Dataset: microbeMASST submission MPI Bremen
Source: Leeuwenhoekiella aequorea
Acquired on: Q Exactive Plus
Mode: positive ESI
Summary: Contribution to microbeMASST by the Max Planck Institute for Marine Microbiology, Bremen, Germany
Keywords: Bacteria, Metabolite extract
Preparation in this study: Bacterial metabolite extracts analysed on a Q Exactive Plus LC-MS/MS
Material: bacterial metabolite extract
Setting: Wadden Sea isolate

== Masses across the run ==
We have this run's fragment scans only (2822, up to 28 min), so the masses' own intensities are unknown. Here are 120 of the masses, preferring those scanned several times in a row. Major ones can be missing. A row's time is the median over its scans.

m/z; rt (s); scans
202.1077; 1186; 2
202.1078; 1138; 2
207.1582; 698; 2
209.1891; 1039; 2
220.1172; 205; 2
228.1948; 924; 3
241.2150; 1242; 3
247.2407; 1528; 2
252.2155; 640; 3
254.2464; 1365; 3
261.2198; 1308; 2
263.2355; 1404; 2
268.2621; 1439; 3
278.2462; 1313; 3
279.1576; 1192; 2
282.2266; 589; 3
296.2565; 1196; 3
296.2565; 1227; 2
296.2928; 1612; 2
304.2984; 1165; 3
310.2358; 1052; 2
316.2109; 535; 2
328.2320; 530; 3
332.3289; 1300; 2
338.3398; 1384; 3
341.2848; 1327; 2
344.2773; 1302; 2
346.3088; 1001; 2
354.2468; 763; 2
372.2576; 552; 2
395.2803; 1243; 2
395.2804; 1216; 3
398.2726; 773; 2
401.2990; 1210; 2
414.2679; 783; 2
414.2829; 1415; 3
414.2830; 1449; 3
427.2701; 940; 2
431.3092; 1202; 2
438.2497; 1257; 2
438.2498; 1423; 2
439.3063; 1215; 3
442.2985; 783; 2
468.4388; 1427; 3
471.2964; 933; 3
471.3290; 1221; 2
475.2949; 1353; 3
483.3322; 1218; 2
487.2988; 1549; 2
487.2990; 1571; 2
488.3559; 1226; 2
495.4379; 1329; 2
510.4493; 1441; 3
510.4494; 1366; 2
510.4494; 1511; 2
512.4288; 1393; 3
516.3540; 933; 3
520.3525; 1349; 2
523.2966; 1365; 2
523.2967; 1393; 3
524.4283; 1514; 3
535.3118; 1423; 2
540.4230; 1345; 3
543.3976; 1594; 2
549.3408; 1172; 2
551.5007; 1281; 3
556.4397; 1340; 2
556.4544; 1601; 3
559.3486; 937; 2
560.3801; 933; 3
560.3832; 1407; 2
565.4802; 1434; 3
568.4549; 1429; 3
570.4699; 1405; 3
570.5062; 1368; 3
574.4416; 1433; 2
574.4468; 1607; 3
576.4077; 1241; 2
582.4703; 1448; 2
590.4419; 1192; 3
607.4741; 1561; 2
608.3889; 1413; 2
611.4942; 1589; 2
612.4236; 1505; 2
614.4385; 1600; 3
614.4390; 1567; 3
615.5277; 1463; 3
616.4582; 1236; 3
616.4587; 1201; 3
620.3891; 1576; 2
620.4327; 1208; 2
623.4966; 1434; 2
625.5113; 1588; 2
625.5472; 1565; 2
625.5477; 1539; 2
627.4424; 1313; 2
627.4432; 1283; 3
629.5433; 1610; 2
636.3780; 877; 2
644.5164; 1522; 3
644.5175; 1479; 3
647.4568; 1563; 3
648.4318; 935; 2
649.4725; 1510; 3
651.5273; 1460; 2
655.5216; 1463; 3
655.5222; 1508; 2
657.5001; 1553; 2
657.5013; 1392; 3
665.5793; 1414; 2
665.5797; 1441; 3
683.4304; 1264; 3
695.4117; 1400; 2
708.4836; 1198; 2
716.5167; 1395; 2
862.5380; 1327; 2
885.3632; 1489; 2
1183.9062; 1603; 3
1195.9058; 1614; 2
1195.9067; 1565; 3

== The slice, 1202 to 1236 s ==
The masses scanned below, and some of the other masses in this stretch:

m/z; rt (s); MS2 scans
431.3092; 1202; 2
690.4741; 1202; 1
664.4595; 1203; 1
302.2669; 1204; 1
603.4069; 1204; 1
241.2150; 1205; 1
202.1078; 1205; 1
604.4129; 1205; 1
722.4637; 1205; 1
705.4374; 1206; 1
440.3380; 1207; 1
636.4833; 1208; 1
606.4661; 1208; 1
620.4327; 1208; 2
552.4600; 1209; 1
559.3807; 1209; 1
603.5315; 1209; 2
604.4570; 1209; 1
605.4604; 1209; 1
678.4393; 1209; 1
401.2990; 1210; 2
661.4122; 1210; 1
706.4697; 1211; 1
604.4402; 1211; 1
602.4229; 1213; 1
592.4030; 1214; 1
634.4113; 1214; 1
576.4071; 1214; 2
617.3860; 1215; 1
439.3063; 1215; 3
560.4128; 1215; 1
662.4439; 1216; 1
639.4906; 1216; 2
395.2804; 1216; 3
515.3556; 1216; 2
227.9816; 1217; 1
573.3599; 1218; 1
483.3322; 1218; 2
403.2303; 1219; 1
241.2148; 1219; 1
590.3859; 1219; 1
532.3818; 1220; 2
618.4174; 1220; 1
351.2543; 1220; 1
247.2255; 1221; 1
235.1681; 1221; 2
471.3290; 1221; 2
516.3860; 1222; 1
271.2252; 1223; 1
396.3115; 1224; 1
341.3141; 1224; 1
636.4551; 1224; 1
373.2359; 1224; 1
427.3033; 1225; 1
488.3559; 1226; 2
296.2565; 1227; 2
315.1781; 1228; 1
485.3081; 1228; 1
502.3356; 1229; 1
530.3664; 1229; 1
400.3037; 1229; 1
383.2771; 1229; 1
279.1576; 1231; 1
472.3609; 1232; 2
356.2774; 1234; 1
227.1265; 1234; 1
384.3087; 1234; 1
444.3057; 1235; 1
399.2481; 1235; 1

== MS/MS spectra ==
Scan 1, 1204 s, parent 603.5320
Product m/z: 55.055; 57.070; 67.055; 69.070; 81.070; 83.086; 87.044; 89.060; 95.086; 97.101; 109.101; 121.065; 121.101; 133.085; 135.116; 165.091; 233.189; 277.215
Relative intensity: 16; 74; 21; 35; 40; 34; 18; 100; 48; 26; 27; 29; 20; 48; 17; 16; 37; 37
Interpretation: Tentative composition C39H71O4+.
Peaks: 277.215 = C18H29O2+; 233.189 = C16H25O+; 165.091 = C10H13O2+; 135.116 = C10H15+; 121.101 = C9H13+; 121.065 = C8H9O+; 109.101 = C8H13+; 97.101 = C7H13+; 95.086 = C7H11+; 87.044 = C4H7O2+; 83.086 = C6H11+; 81.070 = C6H9+; 69.070 = C5H9+; 67.055 = C5H7+; 57.070 = C4H9+; 55.055 = C4H7+

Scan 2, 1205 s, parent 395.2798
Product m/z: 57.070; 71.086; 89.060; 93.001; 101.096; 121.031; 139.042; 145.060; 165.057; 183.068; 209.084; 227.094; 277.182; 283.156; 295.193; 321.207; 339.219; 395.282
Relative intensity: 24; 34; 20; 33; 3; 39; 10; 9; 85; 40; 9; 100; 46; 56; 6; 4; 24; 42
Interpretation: Formula candidates: C20H43O5S+ 0.12. Precursor loses C4H8 to 339.219. Small ions: 145.060 C5H9N2O3+, 89.060 C4H9O2+, 71.086 C5H11+, 57.070 C4H9+. Possible markers: 89.060 (polyethylene glycol unit).

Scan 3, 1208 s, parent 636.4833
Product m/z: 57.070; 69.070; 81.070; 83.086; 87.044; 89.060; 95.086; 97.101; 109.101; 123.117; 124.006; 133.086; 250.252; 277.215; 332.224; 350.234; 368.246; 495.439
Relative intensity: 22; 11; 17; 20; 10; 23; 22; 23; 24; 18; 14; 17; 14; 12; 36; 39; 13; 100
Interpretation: Formula candidates: C34H70NO7S+ 0.88. Top candidate: [M+H]+ of C34H69NO7S. Under C34H70NO7S+: fragment formulas: 495.439 C31H59O4+, 368.246 C17H38NO5S+, 350.234 C17H36NO4S+, 332.224 C17H34NO3S+, 277.215 C18H29O2+, 250.252 C17H32N+, 124.006 C2H6NO3S+, 123.117 C9H15+, 109.101 C8H13+, 97.101 C7H13+, 95.086 C7H11+, 87.044 C4H7O2+, 83.086 C6H11+, 81.070 C6H9+, 69.070 C5H9+, 57.070 C4H9+.

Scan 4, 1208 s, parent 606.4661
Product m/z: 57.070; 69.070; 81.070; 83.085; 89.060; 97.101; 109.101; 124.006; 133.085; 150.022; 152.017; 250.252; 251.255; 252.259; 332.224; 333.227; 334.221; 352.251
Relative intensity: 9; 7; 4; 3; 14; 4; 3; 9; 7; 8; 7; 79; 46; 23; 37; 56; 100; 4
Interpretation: Small ions: 89.060 C4H9O2+, 69.070 C5H9+, 57.070 C4H9+.

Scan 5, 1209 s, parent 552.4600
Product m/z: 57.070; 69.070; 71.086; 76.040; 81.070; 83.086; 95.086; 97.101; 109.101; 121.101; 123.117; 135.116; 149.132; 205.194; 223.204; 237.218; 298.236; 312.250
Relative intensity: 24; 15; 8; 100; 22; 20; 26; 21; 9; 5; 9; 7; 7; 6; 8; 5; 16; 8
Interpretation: Ion C33H62NO5+, likely [M+H]+ of C33H61NO5; structure open. (p = 0.93).
Peaks: 298.236 = C17H32NO3+; 205.194 = C15H25+; 149.132 = C11H17+; 135.116 = C10H15+; 123.117 = C9H15+; 121.101 = C9H13+; 109.101 = C8H13+; 97.101 = C7H13+; 95.086 = C7H11+; 83.086 = C6H11+; 81.070 = C6H9+; 76.040 = C2H6NO2+; 71.086 = C5H11+; 69.070 = C5H9+; 57.070 = C4H9+
Possible structures for C33H61NO5 [M+H]+ (probability): CC(C)CCCCCCCC=CCCC(=O)OC(CCCCCCCCCCC(C)C)CC(=O)NCC(=O)O (0.18); 2-[8-[(Z)-pentadec-9-enoyl]oxyhexadecanoylamino]acetic acid, CCCCCC=CCCCCCCCC(=O)OC(CCCCCCCC)CCCCCCC(=O)NCC(=O)O (0.06); 2-[8-[(Z)-hexadec-9-enoyl]oxypentadecanoylamino]acetic acid, CCCCCCC=CCCCCCCCC(=O)OC(CCCCCCC)CCCCCCC(=O)NCC(=O)O (0.03); other (0.73)

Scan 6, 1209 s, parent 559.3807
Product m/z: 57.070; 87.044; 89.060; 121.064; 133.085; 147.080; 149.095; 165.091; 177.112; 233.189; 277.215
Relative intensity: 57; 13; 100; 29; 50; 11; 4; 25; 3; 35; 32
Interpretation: Likely Anapoe-X-114, CC(C)(C)CC(C)(C)c1ccc(OCCOCCOCCOCCOCCOCCOCCOCCO)cc1 (C30H54O9, [M+H]+). (p = 0.70). Class: Benzene and substituted derivatives.
Peaks: 277.215 = C18H29O2+ from *CCOCCOc1ccc(C(C)(C)CC(C)(C)C)cc1; 233.189 = C16H25O+ from *CCOc1ccc(C(C)(C)CC(C)(C)C)cc1; 165.091 = C10H13O2+; 149.095 = C10H13O+; 147.080 = C10H11O+; 133.085 = C6H13O3+ from *CCOCCOCCO; 121.064 = C8H9O+; 89.060 = C4H9O2+ from *CCOCCO; 87.044 = C4H7O2+; 57.070 = C4H9+ from *C(C)(C)C
Possible structures for C30H54O9 [M+H]+ (probability): Anapoe-X-114, CC(C)(C)CC(C)(C)c1ccc(OCCOCCOCCOCCOCCOCCOCCOCCO)cc1 (0.70); other (0.30)

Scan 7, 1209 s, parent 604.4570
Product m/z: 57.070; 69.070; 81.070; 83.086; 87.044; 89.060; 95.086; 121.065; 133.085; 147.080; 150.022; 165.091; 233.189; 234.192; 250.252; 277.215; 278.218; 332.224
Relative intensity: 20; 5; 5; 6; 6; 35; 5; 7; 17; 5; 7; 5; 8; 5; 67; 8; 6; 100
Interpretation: Ion C33H66NO6S+, likely [M+H]+ of C33H65NO6S; structure open. (p = 0.89).
Peaks: 332.224 = C17H34NO3S+; 277.215 = C18H29O2+; 250.252 = C17H32N+; 233.189 = C16H25O+; 165.091 = C10H13O2+; 150.022 = C4H8NO3S+; 147.080 = C10H11O+; 121.065 = C8H9O+; 95.086 = C7H11+; 87.044 = C4H7O2+; 83.086 = C6H11+; 81.070 = C6H9+; 69.070 = C5H9+; 57.070 = C4H9+
Possible structures for C33H65NO6S [M+H]+ (probability): CC(C)CCCCCCCCCC=CC(O)C(CS(=O)(=O)O)NC(=O)C(O)CCCCCCCCCCCC(C)C (in silico) (0.20); CCCCCCCCCCCCC=CC(O)C(CS(=O)(=O)O)NC(=O)C(O)CCCCCCCCCCCCCC (0.03); other (0.77)

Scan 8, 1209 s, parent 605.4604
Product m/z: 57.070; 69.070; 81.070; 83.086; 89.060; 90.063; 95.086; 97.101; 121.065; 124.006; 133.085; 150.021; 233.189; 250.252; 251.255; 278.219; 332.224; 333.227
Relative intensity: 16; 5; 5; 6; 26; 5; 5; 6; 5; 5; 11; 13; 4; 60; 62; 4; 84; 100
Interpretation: Ion C33H66NO6S+, likely [M+H]+ of C33H65NO6S; structure open. The selected precursor is its M+1 isotope peak. (p = 0.83)

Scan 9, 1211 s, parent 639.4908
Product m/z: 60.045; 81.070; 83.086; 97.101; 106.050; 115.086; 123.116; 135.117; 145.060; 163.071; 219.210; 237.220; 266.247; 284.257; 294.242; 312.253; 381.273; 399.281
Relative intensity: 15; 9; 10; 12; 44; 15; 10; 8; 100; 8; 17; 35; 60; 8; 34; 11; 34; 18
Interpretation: Ion C36H67N2O7+, likely [M+H]+ of C36H66N2O7; structure open. (p = 0.99). Class: Carboxylic acids and derivatives.
Peaks: 381.273 = C21H37N2O4+; 312.253 = C18H34NO3+; 294.242 = C18H32NO2+; 266.247 = C17H32NO+; 237.220 = C16H29O+; 219.210 = C16H27+; 163.071 = C5H11N2O4+; 145.060 = C5H9N2O3+; 135.117 = C10H15+; 123.116 = C9H15+; 115.086 = C5H11N2O+; 106.050 = C3H8NO3+; 97.101 = C7H13+; 83.086 = C6H11+; 81.070 = C6H9+; 60.045 = C2H6NO+

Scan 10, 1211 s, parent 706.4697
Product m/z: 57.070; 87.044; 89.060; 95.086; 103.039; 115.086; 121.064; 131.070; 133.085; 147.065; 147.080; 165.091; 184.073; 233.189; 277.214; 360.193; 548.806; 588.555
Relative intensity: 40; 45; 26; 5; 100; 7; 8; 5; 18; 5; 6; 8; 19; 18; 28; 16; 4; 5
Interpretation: Ion C36H68NO12+, likely [M+NH4]+ of C36H64O12; structure open. (p = 0.83).
Peaks: 360.193 = C21H28O5+•; 233.189 = C16H25O+; 165.091 = C10H13O2+; 147.080 = C10H11O+; 147.065 = C6H11O4+; 133.085 = C6H13O3+; 131.070 = C6H11O3+; 121.064 = C8H9O+; 103.039 = C4H7O3+; 95.086 = C7H11+; 89.060 = C4H9O2+; 87.044 = C4H7O2+; 57.070 = C4H9+

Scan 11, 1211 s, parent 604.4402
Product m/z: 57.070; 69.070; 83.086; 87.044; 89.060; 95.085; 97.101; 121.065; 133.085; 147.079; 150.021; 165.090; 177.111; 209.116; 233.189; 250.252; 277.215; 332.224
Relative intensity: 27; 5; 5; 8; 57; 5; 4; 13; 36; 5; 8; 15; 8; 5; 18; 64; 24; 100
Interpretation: Tentative composition C32H62NO9+. A better scan would help confirm this. (p = 0.80).
Peaks: 277.215 = C18H29O2+; 250.252 = C17H32N+; 233.189 = C16H25O+; 209.116 = C12H17O3+; 165.090 = C10H13O2+; 147.079 = C10H11O+; 121.065 = C8H9O+; 97.101 = C7H13+; 95.085 = C7H11+; 87.044 = C4H7O2+; 83.086 = C6H11+; 69.070 = C5H9+; 57.070 = C4H9+

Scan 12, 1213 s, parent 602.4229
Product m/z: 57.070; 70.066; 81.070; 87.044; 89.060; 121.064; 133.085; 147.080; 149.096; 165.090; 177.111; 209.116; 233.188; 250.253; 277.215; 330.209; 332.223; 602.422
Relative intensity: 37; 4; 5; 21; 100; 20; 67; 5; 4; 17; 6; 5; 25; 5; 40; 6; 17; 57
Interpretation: Ion C32H60NO9+, likely [M+NH4]+ of C32H56O9; structure open. (p = 0.89).
Peaks: 602.422 = C32H60NO9+ precursor; 250.253 = C17H32N+; 209.116 = C12H17O3+; 165.090 = C10H13O2+; 149.096 = C10H13O+; 147.080 = C10H11O+; 121.064 = C8H9O+; 87.044 = C4H7O2+; 81.070 = C6H9+; 57.070 = C4H9+
Possible structures for C32H56O9 [M+NH4]+ (probability): C=COCCOCCOCCOCCOCCOCCOCCOCCOc1ccc(C(C)(C)CC(C)(C)C)cc1 (in silico) (0.11); C=COCCOCCOCCOCCOCCOCCOCCOCCOc1ccc(CCCCCCCC)cc1 (0.06); other (0.83)

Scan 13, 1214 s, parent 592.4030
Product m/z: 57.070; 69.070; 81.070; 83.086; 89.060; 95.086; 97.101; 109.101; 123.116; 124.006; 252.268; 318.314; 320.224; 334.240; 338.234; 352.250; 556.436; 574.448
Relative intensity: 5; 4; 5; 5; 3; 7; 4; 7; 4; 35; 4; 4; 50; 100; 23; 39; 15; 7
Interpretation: Tentative composition C30H58NO10+. Another ion of the same compound would help confirm this. Much of the strong signal is not assigned to this ion.

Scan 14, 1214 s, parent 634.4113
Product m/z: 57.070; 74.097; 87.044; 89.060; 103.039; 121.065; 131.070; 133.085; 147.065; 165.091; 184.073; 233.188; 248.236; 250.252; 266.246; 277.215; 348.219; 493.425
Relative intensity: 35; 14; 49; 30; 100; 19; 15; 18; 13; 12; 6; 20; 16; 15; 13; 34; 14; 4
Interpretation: Ion C32H60NO11+, likely [M+NH4]+ of C32H56O11; structure open. A better scan would help confirm this. (p = 0.86).
Peaks: 493.425 = C31H57O4+; 250.252 = C17H32N+; 248.236 = C17H30N+; 165.091 = C10H13O2+; 147.065 = C6H11O4+; 133.085 = C6H13O3+; 131.070 = C6H11O3+; 121.065 = C8H9O+; 103.039 = C4H7O3+; 89.060 = C4H9O2+; 87.044 = C4H7O2+; 57.070 = C4H9+
Possible structures for C32H56O11 [M+NH4]+ (probability): CC(C)(C)CC(C)(C)c1ccc(OCCOCCOCCOCCOCCOCCOCCOCCOCC(=O)O)cc1 (in silico) (0.07); CCCCCCCCc1ccccc1OCCOCCOCCOCCOCCOCCOCCOCCOCC(=O)O (0.05); CCCCCCCCc1ccc(OCCOCCOCCOCCOCCOCCOCCOCCOCC(=O)O)cc1 (0.03); other (0.85)

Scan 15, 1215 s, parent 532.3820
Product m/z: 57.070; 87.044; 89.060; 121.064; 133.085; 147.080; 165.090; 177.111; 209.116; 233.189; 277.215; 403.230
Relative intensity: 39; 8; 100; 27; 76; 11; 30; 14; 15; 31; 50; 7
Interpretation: Likely CC(C)(C)CC(C)(C)c1ccc(OCCOCCOCCOCCOCCOCCOCCO)cc1 (C28H50O8, [M+NH4]+). (p = 0.78). Class: Benzene and substituted derivatives.
Peaks: 277.215 = C18H29O2+ from *CCOCCOc1ccc(C(C)(C)CC(C)(C)C)cc1; 233.189 = C16H25O+ from *CCOc1ccc(C(C)(C)CC(C)(C)C)cc1; 209.116 = C12H17O3+; 165.090 = C10H13O2+; 147.080 = C10H11O+; 121.064 = C8H9O+; 87.044 = C4H7O2+; 57.070 = C4H9+ from *C(C)(C)C
Possible structures for C28H50O8 [M+NH4]+ (probability): CC(C)(C)CC(C)(C)c1ccc(OCCOCCOCCOCCOCCOCCOCCO)cc1 (0.78); other (0.22)

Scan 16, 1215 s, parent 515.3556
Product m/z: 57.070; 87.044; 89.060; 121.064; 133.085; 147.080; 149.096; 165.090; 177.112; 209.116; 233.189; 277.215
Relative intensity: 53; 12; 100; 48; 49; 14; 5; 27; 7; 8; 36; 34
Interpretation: Comes out with scan 15, and together they fit one molecule, C28H50O8, as [M+NH4]+ there and [M+H]+ here. Likely CC(C)(C)CC(C)(C)c1ccc(OCCOCCOCCOCCOCCOCCOCCO)cc1 (C28H50O8, [M+H]+). (p = 0.72). Class: Benzene and substituted derivatives.
Peaks: 277.215 = C18H29O2+ from *CCOCCOc1ccc(C(C)(C)CC(C)(C)C)cc1; 233.189 = C16H25O+ from *CCOc1ccc(C(C)(C)CC(C)(C)C)cc1; 209.116 = C12H17O3+; 165.090 = C10H13O2+; 149.096 = C10H13O+; 147.080 = C10H11O+; 121.064 = C8H9O+; 87.044 = C4H7O2+; 57.070 = C4H9+ from *C(C)(C)C
Possible structures for C28H50O8 [M+H]+ (probability): CC(C)(C)CC(C)(C)c1ccc(OCCOCCOCCOCCOCCOCCOCCO)cc1 (0.72); other (0.28)

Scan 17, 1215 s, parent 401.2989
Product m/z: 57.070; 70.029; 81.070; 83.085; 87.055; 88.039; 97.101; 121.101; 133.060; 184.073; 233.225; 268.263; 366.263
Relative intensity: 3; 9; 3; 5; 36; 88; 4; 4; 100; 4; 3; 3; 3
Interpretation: Ion C21H41N2O5+, likely [M+H]+ of C21H40N2O5; structure open. (p = 1.00). Class: Carboxylic acids and derivatives.
Peaks: 133.060 = C4H9N2O3+; 88.039 = C3H6NO2+; 87.055 = C3H7N2O+; 83.085 = C6H11+; 70.029 = C3H4NO+
Possible structures for C21H40N2O5 [M+H]+ (probability): CCCCCCCCCCCCCCC(O)CC(=O)NC(CC(N)=O)C(=O)O (in silico) (0.19); other (0.81)

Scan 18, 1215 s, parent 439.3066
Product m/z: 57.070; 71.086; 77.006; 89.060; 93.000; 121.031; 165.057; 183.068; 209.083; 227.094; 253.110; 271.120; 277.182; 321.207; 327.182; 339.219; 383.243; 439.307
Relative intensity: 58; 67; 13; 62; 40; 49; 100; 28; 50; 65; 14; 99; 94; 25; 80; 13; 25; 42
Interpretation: Formula candidates: C22H47O6S+ 0.11. Small ions: 89.060 C4H9O2+, 71.086 C5H11+. Possible markers: 89.060 (polyethylene glycol unit).

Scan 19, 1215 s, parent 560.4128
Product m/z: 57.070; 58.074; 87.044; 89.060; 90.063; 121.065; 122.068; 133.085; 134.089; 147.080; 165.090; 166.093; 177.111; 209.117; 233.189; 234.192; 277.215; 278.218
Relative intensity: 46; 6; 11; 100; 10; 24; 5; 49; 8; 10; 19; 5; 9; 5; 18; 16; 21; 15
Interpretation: Tentatively CCOCCOCCOCCOCCOCCOCCOCCOc1ccc(C(C)(C)CC(C)(C)C)cc1 (C30H54O8, [M+NH4]+). (p = 0.54). Class: Benzene and substituted derivatives.
Peaks: 277.215 = C18H29O2+; 233.189 = C16H25O+; 209.117 = C12H17O3+; 165.090 = C10H13O2+; 147.080 = C10H11O+; 121.065 = C8H9O+; 87.044 = C4H7O2+; 57.070 = C4H9+
Possible structures for C30H54O8 [M+NH4]+ (probability): CCOCCOCCOCCOCCOCCOCCOCCOc1ccc(C(C)(C)CC(C)(C)C)cc1 (0.54); other (0.46)

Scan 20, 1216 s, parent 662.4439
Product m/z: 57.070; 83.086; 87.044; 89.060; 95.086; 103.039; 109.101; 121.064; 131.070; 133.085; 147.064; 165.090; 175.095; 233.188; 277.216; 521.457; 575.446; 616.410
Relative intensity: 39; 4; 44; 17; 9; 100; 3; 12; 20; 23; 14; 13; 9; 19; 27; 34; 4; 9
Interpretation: Ion C34H64NO11+, likely [M+NH4]+ of C34H60O11; structure open. (p = 0.86).
Peaks: 521.457 = C33H61O4+; 277.216 = C18H29O2+; 175.095 = C8H15O4+; 165.090 = C10H13O2+; 147.064 = C6H11O4+; 133.085 = C6H13O3+; 131.070 = C6H11O3+; 121.064 = C8H9O+; 103.039 = C4H7O3+; 95.086 = C7H11+; 89.060 = C4H9O2+; 87.044 = C4H7O2+; 57.070 = C4H9+

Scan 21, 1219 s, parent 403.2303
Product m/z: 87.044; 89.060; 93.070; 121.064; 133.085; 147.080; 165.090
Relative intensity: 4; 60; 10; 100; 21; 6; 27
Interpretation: Likely OCCOCCOCCOCCOCCOCCOCCOc1ccccc1 (C20H34O8, [M+H]+). (p = 0.72). Class: Phenol ethers.
Peaks: 165.090 = C10H13O2+ from *CCOCCOc1ccccc1; 147.080 = C10H11O+; 133.085 = C6H13O3+ from *CCOCCOCCO; 121.064 = C8H9O+ from *CCOc1ccccc1; 93.070 = C7H9+; 89.060 = C4H9O2+ from *CCOCCO
Possible structures for C20H34O8 [M+H]+ (probability): OCCOCCOCCOCCOCCOCCOCCOc1ccccc1 (0.72); other (0.28)

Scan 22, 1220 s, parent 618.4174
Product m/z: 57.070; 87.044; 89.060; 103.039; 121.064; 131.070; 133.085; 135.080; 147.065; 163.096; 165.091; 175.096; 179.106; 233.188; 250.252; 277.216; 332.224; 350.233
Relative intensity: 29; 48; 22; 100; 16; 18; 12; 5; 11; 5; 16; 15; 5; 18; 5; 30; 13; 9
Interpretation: Ion C32H60NO10+, likely [M+NH4]+ of C32H56O10; structure open. (p = 0.95).
Peaks: 277.216 = C18H29O2+; 250.252 = C17H32N+; 179.106 = C11H15O2+; 175.096 = C8H15O4+; 165.091 = C10H13O2+; 163.096 = C7H15O4+; 147.065 = C6H11O4+; 135.080 = C9H11O+; 133.085 = C6H13O3+; 131.070 = C6H11O3+; 121.064 = C8H9O+; 103.039 = C4H7O3+; 89.060 = C4H9O2+; 87.044 = C4H7O2+; 57.070 = C4H9+
Possible structures for C32H56O10 [M+NH4]+ (probability): CCOC(=O)COCCOCCOCCOCCOCCOCCOCCOc1ccc(C(C)(C)CC(C)(C)C)cc1 (in silico) (0.08); COC(=O)CCOCCOCCOCCOCCOCCOCCOCCOc1ccc(C(C)(C)CC(C)(C)C)cc1 (in silico) (0.04); other (0.88)

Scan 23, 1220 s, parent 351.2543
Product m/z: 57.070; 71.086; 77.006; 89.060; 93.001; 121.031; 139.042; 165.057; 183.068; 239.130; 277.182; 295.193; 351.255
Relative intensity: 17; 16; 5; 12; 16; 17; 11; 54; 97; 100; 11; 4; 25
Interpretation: The ion is best explained as C18H39O4S+.
Peaks: 351.255 = C18H39O4S+ precursor; 295.193 = C14H31O4S+ (C4H8 lost); 277.182 = C14H29O3S+ (C4H10O lost); 239.130 = C10H23O4S+; 183.068 = C6H15O4S+; 165.057 = C6H13O3S+; 139.042 = C4H11O3S+; 121.031 = C4H9O2S+; 93.001 = C2H5O2S+; 77.006 = C2H5OS+; 71.086 = C5H11+; 57.070 = C4H9+

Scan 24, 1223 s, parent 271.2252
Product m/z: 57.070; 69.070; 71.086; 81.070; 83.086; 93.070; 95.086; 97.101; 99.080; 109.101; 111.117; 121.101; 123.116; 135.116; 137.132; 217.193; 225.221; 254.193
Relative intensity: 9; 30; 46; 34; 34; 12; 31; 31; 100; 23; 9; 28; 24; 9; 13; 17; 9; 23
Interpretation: Composition C16H31O3+; not identified further. (p = 1.00).
Peaks: 225.221 = C15H29O+ (CH2O2 lost); 137.132 = C10H17+; 135.116 = C10H15+; 123.116 = C9H15+; 121.101 = C9H13+; 111.117 = C8H15+; 109.101 = C8H13+; 99.080 = C6H11O+; 97.101 = C7H13+; 95.086 = C7H11+; 93.070 = C7H9+; 83.086 = C6H11+; 81.070 = C6H9+; 71.086 = C5H11+; 69.070 = C5H9+; 57.070 = C4H9+

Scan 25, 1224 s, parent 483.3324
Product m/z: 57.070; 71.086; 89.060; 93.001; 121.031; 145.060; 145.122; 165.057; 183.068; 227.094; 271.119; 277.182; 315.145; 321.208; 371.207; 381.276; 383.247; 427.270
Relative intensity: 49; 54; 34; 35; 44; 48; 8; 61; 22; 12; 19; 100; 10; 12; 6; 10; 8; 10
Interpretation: Formula candidates: C24H51O7S+ 0.08. Precursor loses C4H8 to 427.270. Small ions: 145.122 C8H17O2+, 145.060 C5H9N2O3+, 89.060 C4H9O2+, 71.086 C5H11+, 57.070 C4H9+. Possible markers: 89.060 (polyethylene glycol unit).

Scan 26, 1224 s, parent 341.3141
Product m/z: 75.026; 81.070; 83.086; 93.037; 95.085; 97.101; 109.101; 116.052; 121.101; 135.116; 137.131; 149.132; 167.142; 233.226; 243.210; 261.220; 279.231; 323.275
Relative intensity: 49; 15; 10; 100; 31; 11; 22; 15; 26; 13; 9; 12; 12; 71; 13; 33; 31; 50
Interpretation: Small ions: 135.116 C10H15+, 121.101 C9H13+, 109.101 C8H13+, 97.101 C7H13+, 95.085 C7H11+, 83.086 C6H11+, 81.070 C6H9+.

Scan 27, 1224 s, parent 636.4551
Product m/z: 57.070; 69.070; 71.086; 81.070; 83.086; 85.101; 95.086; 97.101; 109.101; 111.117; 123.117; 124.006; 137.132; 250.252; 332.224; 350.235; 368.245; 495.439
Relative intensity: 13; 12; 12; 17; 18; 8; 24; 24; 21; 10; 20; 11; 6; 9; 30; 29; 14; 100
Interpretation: PE 28:0, C33H66NO8P, [M+H]+; phosphatidylethanolamine by its class-specific fragments. Sum composition; the individual chains are not resolved.
Peaks: 495.439 = C31H59O4+; 250.252 = C17H32N+; 137.132 = C10H17+; 123.117 = C9H15+; 111.117 = C8H15+; 109.101 = C8H13+; 97.101 = C7H13+; 95.086 = C7H11+; 85.101 = C6H13+; 83.086 = C6H11+; 81.070 = C6H9+; 71.086 = C5H11+; 69.070 = C5H9+; 57.070 = C4H9+

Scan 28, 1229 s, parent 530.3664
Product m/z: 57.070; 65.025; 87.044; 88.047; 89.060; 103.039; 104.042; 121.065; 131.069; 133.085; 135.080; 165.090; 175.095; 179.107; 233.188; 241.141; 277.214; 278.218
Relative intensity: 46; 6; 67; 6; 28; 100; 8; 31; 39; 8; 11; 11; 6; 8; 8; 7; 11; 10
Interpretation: Composition C28H52NO8+; not identified further. (p = 0.96).
Peaks: 179.107 = C11H15O2+; 165.090 = C10H13O2+; 135.080 = C9H11O+; 131.069 = C6H11O3+; 121.065 = C8H9O+; 103.039 = C4H7O3+; 87.044 = C4H7O2+; 57.070 = C4H9+

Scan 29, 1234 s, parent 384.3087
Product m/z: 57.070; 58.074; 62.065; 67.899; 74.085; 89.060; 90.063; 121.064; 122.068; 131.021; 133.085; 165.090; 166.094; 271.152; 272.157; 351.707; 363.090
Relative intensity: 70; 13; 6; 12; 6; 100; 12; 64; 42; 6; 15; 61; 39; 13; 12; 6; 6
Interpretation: Ion C22H42NO4+, likely [M+NH4]+ of C22H38O4; structure open. (p = 0.91).
Peaks: 165.090 = C10H13O2+; 121.064 = C8H9O+; 57.070 = C4H9+

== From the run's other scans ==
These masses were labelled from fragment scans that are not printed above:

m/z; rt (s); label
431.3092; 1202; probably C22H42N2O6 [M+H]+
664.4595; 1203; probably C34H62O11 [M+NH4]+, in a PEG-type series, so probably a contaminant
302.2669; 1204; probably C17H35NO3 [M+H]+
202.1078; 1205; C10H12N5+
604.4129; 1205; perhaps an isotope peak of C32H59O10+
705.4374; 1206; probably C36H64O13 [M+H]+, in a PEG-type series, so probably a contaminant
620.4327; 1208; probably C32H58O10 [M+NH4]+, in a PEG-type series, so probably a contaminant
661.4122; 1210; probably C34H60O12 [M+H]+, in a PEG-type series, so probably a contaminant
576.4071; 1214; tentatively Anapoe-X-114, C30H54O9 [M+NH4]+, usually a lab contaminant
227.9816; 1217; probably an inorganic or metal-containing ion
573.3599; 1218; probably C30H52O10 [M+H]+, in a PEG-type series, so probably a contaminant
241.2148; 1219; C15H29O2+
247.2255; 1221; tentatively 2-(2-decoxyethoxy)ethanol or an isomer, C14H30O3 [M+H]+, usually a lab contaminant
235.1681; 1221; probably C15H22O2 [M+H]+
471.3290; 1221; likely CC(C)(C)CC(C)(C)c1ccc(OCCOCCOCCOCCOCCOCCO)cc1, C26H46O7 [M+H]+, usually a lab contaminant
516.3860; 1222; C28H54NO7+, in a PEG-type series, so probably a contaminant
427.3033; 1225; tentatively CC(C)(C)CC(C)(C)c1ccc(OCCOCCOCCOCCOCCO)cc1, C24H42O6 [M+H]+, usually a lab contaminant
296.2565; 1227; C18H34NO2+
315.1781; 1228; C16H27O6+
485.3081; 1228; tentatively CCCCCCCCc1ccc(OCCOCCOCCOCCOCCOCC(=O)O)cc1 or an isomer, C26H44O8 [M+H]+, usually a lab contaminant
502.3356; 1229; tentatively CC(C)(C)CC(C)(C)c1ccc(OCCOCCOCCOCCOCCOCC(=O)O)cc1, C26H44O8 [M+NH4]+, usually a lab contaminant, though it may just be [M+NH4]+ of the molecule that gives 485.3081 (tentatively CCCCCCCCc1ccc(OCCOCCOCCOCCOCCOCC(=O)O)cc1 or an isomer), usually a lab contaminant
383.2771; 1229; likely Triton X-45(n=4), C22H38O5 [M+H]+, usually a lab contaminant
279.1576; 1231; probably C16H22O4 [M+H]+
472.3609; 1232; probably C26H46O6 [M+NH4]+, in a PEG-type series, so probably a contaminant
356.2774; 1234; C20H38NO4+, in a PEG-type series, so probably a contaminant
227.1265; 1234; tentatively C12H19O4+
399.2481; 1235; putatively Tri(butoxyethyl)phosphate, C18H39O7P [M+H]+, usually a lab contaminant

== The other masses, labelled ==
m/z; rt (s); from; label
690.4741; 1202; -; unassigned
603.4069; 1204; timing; probably [M+H]+ of the molecule that gives 620.4327 (C32H58O10), in a PEG-type series, so probably a contaminant
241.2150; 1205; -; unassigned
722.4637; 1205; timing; probably [M+NH4]+ of the molecule that gives 705.4374 (C36H64O13), in a PEG-type series, so probably a contaminant
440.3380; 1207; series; probably an ethoxylated polymer, in a series with steps of C2H4O
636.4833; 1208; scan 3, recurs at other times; unassigned (perhaps background, or a peak's tail)
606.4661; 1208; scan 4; unassigned
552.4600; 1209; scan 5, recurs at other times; probably C33H61NO5 [M+H]+ (perhaps background, or a peak's tail)
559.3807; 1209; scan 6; likely Anapoe-X-114, C30H54O9 [M+H]+, usually a lab contaminant
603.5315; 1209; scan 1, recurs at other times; tentatively C39H71O4+ (perhaps background, or a peak's tail)
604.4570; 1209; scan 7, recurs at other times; probably C33H65NO6S [M+H]+ (perhaps background, or a peak's tail)
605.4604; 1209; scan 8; perhaps an isotope peak of C33H66NO6S+
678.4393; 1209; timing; probably [M+NH4]+ of the molecule that gives 661.4122 (C34H60O12), in a PEG-type series, so probably a contaminant
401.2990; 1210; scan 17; probably C21H40N2O5 [M+H]+
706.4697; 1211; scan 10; probably C36H64O12 [M+NH4]+, in a PEG-type series, so probably a contaminant
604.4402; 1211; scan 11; tentatively C32H62NO9+, in a PEG-type series, so probably a contaminant
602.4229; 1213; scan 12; probably C32H56O9 [M+NH4]+
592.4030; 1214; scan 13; tentatively C30H58NO10+ (the spectrum may be mixed)
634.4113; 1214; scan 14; probably C32H56O11 [M+NH4]+, in a PEG-type series, so probably a contaminant
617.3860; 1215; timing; probably [M+H]+ of the molecule that gives 634.4113 (C32H56O11), in a PEG-type series, so probably a contaminant
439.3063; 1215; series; probably an ethoxylated polymer, in a series with steps of C2H4O
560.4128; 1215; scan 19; tentatively CCOCCOCCOCCOCCOCCOCCOCCOc1ccc(C(C)(C)CC(C)(C)C)cc1, C30H54O8 [M+NH4]+, usually a lab contaminant
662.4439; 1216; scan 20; probably C34H60O11 [M+NH4]+, in a PEG-type series, so probably a contaminant
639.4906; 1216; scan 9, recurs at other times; probably C36H66N2O7 [M+H]+ (perhaps background, or a peak's tail)
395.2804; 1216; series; probably an ethoxylated polymer, in a series with steps of C2H4O
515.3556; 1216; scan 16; likely CC(C)(C)CC(C)(C)c1ccc(OCCOCCOCCOCCOCCOCCOCCO)cc1, C28H50O8 [M+H]+, usually a lab contaminant
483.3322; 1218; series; probably an ethoxylated polymer, in a series with steps of C2H4O
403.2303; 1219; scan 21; likely OCCOCCOCCOCCOCCOCCOCCOc1ccccc1, C20H34O8 [M+H]+, usually a lab contaminant
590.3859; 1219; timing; probably [M+NH4]+ of the molecule that gives 573.3599 (C30H52O10), in a PEG-type series, so probably a contaminant
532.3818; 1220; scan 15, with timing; probably [M+NH4]+ of the molecule that gives 515.3556 (C28H50O8), usually a lab contaminant
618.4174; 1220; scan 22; probably C32H56O10 [M+NH4]+, in a PEG-type series, so probably a contaminant
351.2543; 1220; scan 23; C18H39O4S+, in a PEG-type series, so probably a contaminant
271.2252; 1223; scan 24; C16H31O3+
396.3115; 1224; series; probably an ethoxylated polymer, in a series with steps of C2H4O
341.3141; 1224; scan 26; unassigned
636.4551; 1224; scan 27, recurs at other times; PE 28:0, C33H66NO8P [M+H]+ (perhaps background, or a peak's tail)
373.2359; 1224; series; probably an ethoxylated polymer, in a series with steps of C2H4O
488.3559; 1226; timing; probably [M+NH4]+ of the molecule that gives 471.3290 (C26H46O7), usually a lab contaminant
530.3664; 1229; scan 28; C28H52NO8+, in a PEG-type series, so probably a contaminant
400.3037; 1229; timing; probably [M+NH4]+ of the molecule that gives 383.2771 (likely Triton X-45(n=4)), usually a lab contaminant
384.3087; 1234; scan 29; probably C22H38O4 [M+NH4]+, in a PEG-type series, so probably a contaminant
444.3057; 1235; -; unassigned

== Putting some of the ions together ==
- At 1206 s, 2 masses probably come from one molecule, C36H64O13, in a PEG-type series, so probably a contaminant: 705.4374 [M+H]+ and 722.4637 [M+NH4]+.
- At 1208 s, 2 masses probably come from one molecule, C32H58O10, in a PEG-type series, so probably a contaminant: 620.4327 [M+NH4]+ and 603.4069 [M+H]+.
- At 1210 s, 2 masses probably come from one molecule, C34H60O12, in a PEG-type series, so probably a contaminant: 661.4122 [M+H]+ and 678.4393 [M+NH4]+.
- At 1214 s, 2 masses probably come from one molecule, C32H56O11, in a PEG-type series, so probably a contaminant: 634.4113 [M+NH4]+ and 617.3860 [M+H]+.
- At 1216 s, 2 masses probably come from one molecule, likely CC(C)(C)CC(C)(C)c1ccc(OCCOCCOCCOCCOCCOCCOCCO)cc1 (C28H50O8), usually a lab contaminant: 515.3556 [M+H]+ and 532.3818 [M+NH4]+.
- At 1218 s, 2 masses probably come from one molecule, C30H52O10, in a PEG-type series, so probably a contaminant: 573.3599 [M+H]+ and 590.3859 [M+NH4]+.
- At 1221 s, 2 masses probably come from one molecule, likely CC(C)(C)CC(C)(C)c1ccc(OCCOCCOCCOCCOCCOCCO)cc1 (C26H46O7), usually a lab contaminant: 471.3290 [M+H]+ and 488.3559 [M+NH4]+.
- At 1229 s, 2 masses probably come from one molecule, likely Triton X-45(n=4) (C22H38O5), usually a lab contaminant: 383.2771 [M+H]+ and 400.3037 [M+NH4]+.